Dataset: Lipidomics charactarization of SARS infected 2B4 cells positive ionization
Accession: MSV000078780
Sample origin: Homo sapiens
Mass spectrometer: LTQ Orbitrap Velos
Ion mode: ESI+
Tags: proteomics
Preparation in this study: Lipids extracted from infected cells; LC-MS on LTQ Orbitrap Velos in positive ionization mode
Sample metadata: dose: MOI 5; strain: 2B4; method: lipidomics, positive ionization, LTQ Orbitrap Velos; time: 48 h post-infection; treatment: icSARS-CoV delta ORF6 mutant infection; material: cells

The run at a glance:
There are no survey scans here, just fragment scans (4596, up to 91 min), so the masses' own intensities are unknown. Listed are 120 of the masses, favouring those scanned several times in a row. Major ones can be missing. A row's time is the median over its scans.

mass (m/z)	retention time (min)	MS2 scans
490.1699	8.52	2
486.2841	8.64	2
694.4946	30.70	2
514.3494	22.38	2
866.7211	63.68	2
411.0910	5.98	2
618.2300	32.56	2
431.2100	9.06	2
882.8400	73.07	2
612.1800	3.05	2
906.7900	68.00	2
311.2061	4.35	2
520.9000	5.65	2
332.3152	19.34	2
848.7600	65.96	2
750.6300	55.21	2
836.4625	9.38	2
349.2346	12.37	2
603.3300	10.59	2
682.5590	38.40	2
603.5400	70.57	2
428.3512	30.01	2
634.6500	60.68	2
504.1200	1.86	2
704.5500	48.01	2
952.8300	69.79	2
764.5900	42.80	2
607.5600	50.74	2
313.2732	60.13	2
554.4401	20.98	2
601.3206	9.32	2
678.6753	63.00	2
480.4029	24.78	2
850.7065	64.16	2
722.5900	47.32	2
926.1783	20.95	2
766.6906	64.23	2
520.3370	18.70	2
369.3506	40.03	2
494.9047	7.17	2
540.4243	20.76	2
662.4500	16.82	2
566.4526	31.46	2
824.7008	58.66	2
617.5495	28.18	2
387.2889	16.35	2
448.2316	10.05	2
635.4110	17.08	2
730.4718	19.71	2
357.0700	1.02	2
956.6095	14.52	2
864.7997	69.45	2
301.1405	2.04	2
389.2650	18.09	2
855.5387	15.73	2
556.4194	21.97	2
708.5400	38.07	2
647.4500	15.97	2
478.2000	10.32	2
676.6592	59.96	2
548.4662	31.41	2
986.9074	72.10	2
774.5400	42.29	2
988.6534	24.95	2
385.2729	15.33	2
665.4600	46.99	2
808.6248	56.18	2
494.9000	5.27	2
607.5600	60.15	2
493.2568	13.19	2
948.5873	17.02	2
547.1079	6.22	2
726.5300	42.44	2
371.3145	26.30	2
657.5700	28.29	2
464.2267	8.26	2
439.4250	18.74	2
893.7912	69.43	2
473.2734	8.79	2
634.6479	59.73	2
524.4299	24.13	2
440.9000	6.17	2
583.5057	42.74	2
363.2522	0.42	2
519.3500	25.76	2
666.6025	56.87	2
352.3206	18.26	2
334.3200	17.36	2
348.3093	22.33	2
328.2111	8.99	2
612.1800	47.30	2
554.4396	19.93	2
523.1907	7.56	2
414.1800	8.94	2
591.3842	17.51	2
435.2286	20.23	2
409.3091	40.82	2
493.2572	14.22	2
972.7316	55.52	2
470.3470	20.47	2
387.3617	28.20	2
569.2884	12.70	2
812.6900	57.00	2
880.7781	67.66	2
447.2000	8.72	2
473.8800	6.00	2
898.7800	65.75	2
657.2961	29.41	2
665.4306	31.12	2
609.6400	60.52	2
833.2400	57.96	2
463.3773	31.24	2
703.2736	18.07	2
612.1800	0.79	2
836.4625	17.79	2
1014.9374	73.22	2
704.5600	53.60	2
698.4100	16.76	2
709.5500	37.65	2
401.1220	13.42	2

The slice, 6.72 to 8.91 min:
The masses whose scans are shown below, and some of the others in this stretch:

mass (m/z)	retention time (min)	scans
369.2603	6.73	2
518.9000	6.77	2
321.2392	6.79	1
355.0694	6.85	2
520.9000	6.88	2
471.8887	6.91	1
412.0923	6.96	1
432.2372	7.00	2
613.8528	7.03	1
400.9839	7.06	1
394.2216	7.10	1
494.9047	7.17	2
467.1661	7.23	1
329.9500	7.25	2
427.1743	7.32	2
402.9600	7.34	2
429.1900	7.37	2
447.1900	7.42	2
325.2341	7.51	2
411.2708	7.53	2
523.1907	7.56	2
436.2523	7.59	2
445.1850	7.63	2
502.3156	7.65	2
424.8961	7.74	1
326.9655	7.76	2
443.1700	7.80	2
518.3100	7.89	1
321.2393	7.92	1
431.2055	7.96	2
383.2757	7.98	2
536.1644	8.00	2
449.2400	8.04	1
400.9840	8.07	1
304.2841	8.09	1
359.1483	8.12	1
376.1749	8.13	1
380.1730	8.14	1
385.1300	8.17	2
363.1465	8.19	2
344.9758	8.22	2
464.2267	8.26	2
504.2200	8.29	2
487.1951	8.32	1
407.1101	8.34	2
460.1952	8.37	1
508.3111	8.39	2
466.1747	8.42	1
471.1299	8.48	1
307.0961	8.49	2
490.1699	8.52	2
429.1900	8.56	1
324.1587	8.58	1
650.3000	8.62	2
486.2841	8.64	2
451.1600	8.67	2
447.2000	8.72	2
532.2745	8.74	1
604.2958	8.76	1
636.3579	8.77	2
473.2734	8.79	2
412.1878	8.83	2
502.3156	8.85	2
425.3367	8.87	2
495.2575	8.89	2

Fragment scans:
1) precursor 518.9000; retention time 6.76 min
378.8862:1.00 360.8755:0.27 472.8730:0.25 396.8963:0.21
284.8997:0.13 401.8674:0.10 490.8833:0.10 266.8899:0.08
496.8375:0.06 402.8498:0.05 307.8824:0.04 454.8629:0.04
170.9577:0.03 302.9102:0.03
Likely inorganic or metal-containing ion.

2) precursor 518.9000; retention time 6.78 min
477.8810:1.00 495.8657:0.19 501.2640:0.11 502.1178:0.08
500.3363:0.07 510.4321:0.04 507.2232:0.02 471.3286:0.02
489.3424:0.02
Likely inorganic or metal-containing ion. This scan alone may not settle the call.

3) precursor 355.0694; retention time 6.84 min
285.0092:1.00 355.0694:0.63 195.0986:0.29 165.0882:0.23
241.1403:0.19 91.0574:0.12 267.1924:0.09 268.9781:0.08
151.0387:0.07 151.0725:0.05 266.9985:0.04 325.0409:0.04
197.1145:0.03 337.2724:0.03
Likely siloxane background ion.

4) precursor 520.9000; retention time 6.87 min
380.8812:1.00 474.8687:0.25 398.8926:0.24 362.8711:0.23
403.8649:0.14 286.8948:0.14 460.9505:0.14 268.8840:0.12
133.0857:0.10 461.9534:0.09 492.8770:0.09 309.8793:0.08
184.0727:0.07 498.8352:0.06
Likely inorganic or metal-containing ion.

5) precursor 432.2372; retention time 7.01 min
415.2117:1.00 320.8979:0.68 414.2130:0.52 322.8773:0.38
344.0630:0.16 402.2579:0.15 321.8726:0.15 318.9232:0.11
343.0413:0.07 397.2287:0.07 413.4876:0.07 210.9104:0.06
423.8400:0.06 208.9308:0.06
Tentative composition C24H34NO6+. Much of the strong signal is not assigned to this ion.

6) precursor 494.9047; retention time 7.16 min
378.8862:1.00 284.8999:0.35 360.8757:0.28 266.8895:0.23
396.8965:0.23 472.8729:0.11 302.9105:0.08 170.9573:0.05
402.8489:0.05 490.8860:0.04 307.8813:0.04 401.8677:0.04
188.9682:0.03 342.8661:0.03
Likely inorganic or metal-containing ion.

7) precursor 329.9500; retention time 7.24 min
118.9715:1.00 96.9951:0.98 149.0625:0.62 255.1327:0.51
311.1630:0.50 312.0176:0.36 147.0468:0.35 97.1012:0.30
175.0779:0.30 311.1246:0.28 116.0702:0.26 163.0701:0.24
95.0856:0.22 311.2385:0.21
Low-mass fragments fit 116.0702 C5H10NO2+, 97.1012 C7H13+, 95.0856 C7H11+.

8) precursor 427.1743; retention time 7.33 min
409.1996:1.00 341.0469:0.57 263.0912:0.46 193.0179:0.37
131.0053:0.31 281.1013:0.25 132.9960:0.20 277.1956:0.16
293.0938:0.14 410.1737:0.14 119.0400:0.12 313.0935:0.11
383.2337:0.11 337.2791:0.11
Tentative composition C24H27O7+. Another ion of the same compound would help confirm this. Much of the strong signal is not assigned to this ion.

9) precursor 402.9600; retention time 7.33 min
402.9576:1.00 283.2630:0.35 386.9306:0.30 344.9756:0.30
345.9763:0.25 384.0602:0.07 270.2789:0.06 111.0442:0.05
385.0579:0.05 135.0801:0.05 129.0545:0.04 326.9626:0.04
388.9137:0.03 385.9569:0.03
Likely inorganic or metal-containing ion. This scan alone may not settle the call.

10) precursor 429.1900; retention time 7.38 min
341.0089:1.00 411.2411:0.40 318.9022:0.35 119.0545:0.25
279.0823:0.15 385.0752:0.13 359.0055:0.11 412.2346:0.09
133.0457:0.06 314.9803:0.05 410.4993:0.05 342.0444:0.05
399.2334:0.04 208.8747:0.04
Likely metal adduct ion. This scan alone may not settle the call.

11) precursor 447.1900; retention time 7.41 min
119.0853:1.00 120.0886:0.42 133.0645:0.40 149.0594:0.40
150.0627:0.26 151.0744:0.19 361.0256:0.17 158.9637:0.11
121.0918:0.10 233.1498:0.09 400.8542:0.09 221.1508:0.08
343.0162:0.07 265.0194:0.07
Ranked ion formulas (unconfirmed): C26H27N2O5+, score 0.50. Top candidate: [M+H]+ of C26H26N2O5. If C26H27N2O5+: assigned ions: 151.0744 C9H11O2+, 149.0594 C9H9O2+, 133.0645 C9H9O+, 119.0853 C9H11+.

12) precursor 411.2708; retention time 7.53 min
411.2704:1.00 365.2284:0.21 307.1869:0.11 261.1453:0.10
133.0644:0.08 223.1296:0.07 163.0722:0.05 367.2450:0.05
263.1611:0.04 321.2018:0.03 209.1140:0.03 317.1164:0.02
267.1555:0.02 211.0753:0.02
Mass differences fit C2H6O to 365.2284.

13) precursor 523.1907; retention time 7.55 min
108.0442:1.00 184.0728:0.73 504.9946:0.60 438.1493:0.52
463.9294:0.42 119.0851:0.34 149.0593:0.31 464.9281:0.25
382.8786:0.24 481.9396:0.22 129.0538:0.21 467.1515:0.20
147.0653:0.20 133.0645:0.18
Low-mass fragments fit 119.0851 C9H11+, 108.0442 C6H6NO+.

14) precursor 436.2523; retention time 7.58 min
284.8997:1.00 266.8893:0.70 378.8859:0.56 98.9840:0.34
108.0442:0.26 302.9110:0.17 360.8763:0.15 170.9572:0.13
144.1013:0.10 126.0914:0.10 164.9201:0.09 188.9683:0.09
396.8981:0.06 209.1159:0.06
Low-mass fragments fit 126.0914 C7H12NO+, 108.0442 C6H6NO+.

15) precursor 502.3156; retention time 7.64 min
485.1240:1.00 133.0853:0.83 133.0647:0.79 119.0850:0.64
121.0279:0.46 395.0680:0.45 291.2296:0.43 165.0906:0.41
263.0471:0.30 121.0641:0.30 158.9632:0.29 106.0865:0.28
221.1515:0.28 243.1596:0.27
Tentative composition C29H44NO6+.

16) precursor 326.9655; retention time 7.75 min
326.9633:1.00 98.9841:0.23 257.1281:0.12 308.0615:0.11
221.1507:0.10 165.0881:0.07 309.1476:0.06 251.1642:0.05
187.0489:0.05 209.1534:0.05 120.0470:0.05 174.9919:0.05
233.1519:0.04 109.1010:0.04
Low-mass fragments fit 109.1010 C8H13+.

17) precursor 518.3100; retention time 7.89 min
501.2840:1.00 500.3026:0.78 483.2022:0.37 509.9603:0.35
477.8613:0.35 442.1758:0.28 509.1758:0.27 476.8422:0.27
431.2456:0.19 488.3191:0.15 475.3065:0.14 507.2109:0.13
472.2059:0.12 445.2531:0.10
Mass differences fit NH3 to 501.2840, HNCO to 475.3065.

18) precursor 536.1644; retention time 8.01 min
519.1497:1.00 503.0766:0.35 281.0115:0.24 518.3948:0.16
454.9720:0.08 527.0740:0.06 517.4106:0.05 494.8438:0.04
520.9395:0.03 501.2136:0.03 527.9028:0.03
Likely siloxane background ion. This scan alone may not settle the call.

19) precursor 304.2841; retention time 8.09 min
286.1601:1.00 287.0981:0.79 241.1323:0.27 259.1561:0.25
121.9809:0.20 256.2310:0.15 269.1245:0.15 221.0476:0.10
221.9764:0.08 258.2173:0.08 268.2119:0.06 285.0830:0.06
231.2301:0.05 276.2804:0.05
Composition C17H38NO3+; not identified further. This scan alone may not settle the call. Much of the strong signal is not assigned to this ion.

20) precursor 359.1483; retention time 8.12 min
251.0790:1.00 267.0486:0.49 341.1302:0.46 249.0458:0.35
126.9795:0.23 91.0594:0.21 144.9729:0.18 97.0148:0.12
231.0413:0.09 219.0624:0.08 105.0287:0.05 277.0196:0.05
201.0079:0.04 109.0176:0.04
Tentative composition C20H23O6+. This scan alone may not settle the call. Much of the strong signal is not assigned to this ion.

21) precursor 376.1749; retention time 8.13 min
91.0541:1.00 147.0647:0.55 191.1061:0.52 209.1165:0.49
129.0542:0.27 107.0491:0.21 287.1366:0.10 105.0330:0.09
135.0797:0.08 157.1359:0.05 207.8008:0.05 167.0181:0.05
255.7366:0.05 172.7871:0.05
C20H26NO6+; most likely C20H22O6 as [M+NH4]+. No structure assigned.
Possible structures for C20H22O6 [M+NH4]+ (probability): OCC(O)C1OC(c2ccccc2)OC2COC(c3ccccc3)OC21: 0.13; OC1COC(c2ccccc2)OC1C(O)C1COC(c2ccccc2)O1: 0.08; OCC1OC(c2ccccc2)OC2C(CO)OC(c3ccccc3)OC12: 0.08; OC(C1COC(c2ccccc2)O1)C(O)C1COC(c2ccccc2)O1: 0.07; OC1COC(c2ccccc2)OC(C2COC(c3ccccc3)O2)C1O: 0.05; not listed: 0.59
Peaks: m/z 91.0541 C7H7+; m/z 105.0330 C7H5O+; m/z 107.0491 C7H7O+; m/z 129.0542 C6H9O3+; m/z 135.0797 C9H11O+; m/z 147.0647 C6H11O4+; m/z 191.1061 C12H15O2+; m/z 209.1165 C12H17O3+

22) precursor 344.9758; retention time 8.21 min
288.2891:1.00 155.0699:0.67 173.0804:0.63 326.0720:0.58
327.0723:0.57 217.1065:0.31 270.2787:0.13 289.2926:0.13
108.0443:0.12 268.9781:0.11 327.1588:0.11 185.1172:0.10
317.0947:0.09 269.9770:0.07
Low-mass fragments fit 108.0443 C6H6NO+.

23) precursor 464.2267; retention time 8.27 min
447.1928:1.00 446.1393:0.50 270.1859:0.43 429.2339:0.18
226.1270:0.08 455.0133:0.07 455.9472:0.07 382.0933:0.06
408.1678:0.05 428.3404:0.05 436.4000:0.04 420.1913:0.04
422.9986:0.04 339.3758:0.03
Tentative composition C24H34NO8+.

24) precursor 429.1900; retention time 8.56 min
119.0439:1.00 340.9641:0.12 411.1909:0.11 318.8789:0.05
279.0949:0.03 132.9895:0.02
Tentative composition C24H29O7+. Another ion of the same compound would help confirm this. Much of the strong signal is not assigned to this ion.

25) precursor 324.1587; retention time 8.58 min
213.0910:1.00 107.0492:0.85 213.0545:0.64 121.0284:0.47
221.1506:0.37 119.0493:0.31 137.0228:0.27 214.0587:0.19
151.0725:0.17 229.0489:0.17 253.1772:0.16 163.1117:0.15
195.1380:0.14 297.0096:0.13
C20H22NO3+; most likely C20H18O3 as [M+NH4]+. No structure assigned.
Peaks: m/z 107.0492 C7H7O+; m/z 119.0493 C8H7O+; m/z 121.0284 C7H5O2+; m/z 137.0228 C7H5O3+; m/z 163.1117 C11H15O+; m/z 213.0545 C13H9O3+; m/z 213.0910 C14H13O2+

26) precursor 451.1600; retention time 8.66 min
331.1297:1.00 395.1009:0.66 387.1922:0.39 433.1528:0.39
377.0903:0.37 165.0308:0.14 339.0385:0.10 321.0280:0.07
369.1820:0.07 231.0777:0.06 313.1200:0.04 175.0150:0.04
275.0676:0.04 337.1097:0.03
Ranked ion formulas (unconfirmed): C21H28N2O7P+, score 0.31.

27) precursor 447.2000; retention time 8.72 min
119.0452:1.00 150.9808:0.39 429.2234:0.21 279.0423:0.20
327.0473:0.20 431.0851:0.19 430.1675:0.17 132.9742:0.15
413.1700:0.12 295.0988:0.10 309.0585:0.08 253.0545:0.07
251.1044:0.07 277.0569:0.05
Composition C24H31O8+; not identified further. This scan alone may not settle the call. Much of the strong signal is not assigned to this ion.

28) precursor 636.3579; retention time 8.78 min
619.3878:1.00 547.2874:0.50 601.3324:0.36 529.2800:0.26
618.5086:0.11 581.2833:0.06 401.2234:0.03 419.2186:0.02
Composition C30H54NO13+; not identified further. This scan alone may not settle the call. Much of the strong signal is not assigned to this ion.

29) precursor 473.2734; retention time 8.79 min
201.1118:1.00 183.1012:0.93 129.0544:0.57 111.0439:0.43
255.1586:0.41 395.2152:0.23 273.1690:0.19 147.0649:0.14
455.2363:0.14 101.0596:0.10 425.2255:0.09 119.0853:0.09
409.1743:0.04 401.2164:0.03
Ranked ion formulas (unconfirmed): C24H41O9+, score 0.65. If C24H41O9+: peaks explained: 273.1690 C14H25O5+, 255.1586 C14H23O4+, 201.1118 C10H17O4+, 183.1012 C10H15O3+, 147.0649 C6H11O4+, 129.0544 C6H9O3+, 119.0853 C9H11+, 111.0439 C6H7O2+, 101.0596 C5H9O2+. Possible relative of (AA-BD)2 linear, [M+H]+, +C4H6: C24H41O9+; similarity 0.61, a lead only.

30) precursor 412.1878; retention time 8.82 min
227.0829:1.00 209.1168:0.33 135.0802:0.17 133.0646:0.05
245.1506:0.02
[M+NH4]+ of C21H27ClO5, probably CC(C)(c1ccc(OCC(O)CO)cc1)c1ccc(OCC(O)CCl)cc1. Likely class: Benzene and substituted derivatives.
Possible structures for C21H27ClO5 [M+NH4]+ (probability): CC(C)(c1ccc(OCC(O)CO)cc1)c1ccc(OCC(O)CCl)cc1: 0.83; not listed: 0.17
Peaks: m/z 133.0646 C9H9O+; m/z 135.0802 C9H11O+; m/z 209.1168 C12H17O3+ (piece *C(C)(C)c1ccc(OCC(O)CO)cc1); m/z 227.0829 C12H16ClO2+ (piece *C(C)(C)c1ccc(OCC(O)CCl)cc1)

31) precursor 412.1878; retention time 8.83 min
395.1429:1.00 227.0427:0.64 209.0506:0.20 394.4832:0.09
Composition C21H31ClNO5+; not identified further. This scan alone may not settle the call. Much of the strong signal is not assigned to this ion.

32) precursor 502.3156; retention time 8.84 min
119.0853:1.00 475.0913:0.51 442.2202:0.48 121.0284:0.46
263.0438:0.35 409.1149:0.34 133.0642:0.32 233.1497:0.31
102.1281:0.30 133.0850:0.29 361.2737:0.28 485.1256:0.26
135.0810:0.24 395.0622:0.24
Low-mass fragments fit 135.0810 C9H11O+, 119.0853 C9H11+, 102.1281 C6H16N+.

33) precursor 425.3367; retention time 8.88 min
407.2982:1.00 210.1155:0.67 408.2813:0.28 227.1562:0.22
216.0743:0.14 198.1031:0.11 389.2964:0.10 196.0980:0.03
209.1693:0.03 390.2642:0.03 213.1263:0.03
Tentative composition C24H45N2O4+. This scan alone may not settle the call. Much of the strong signal is not assigned to this ion.

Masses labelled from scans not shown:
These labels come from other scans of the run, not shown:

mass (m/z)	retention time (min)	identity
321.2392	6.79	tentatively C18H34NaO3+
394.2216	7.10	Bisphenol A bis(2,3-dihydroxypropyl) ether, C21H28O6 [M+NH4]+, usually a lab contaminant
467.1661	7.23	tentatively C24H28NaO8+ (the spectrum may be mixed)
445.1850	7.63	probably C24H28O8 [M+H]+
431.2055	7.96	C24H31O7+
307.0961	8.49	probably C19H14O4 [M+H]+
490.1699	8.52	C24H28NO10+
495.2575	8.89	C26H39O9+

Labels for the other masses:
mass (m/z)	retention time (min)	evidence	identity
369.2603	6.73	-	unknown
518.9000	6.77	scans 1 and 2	probably an inorganic or metal-containing ion
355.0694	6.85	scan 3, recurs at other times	probably a siloxane background ion (perhaps background, or a peak's tail)
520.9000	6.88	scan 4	probably an inorganic or metal-containing ion
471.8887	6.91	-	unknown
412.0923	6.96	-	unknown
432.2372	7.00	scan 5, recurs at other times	tentatively C24H34NO6+ (the spectrum may be mixed) (perhaps background, or a peak's tail)
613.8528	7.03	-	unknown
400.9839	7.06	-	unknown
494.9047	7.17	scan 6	probably an inorganic or metal-containing ion
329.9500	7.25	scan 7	unknown
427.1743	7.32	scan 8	tentatively C24H27O7+ (the spectrum may be mixed)
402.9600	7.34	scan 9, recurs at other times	probably an inorganic or metal-containing ion (perhaps background, or a peak's tail)
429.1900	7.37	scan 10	probably a metal adduct ion
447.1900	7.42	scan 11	unknown
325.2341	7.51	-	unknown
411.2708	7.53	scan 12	unknown
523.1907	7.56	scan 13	unknown
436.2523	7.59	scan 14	unknown
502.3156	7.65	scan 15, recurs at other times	tentatively C29H44NO6+ (perhaps background, or a peak's tail)
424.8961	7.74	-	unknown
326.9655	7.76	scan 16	unknown
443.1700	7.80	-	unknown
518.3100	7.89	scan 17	unknown
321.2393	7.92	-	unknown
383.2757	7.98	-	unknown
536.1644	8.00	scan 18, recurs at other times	probably a siloxane background ion (perhaps background, or a peak's tail)
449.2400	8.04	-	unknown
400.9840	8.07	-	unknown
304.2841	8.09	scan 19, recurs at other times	probably C17H38NO3+ (the spectrum may be mixed) (perhaps background, or a peak's tail)
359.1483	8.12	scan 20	tentatively C20H23O6+ (the spectrum may be mixed)
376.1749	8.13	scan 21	probably C20H22O6 [M+NH4]+
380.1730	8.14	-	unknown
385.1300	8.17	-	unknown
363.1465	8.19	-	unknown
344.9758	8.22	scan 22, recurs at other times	unknown (perhaps background, or a peak's tail)
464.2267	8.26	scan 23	tentatively C24H34NO8+
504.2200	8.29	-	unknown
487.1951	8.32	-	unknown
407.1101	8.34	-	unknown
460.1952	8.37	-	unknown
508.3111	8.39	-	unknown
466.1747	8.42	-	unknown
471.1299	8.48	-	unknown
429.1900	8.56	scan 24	tentatively C24H29O7+ (the spectrum may be mixed)
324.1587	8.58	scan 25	probably C20H18O3 [M+NH4]+
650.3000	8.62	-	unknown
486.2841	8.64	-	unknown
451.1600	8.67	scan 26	unknown
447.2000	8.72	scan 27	probably C24H31O8+ (the spectrum may be mixed)
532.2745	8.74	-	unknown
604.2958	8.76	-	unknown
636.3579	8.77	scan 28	probably C30H54NO13+ (the spectrum may be mixed)
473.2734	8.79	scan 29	unknown
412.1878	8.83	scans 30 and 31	likely CC(C)(c1ccc(OCC(O)CO)cc1)c1ccc(OCC(O)CCl)cc1, C21H27ClO5 [M+NH4]+
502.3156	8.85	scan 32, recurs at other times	unknown (perhaps background, or a peak's tail)
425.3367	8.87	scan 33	tentatively C24H45N2O4+ (the spectrum may be mixed)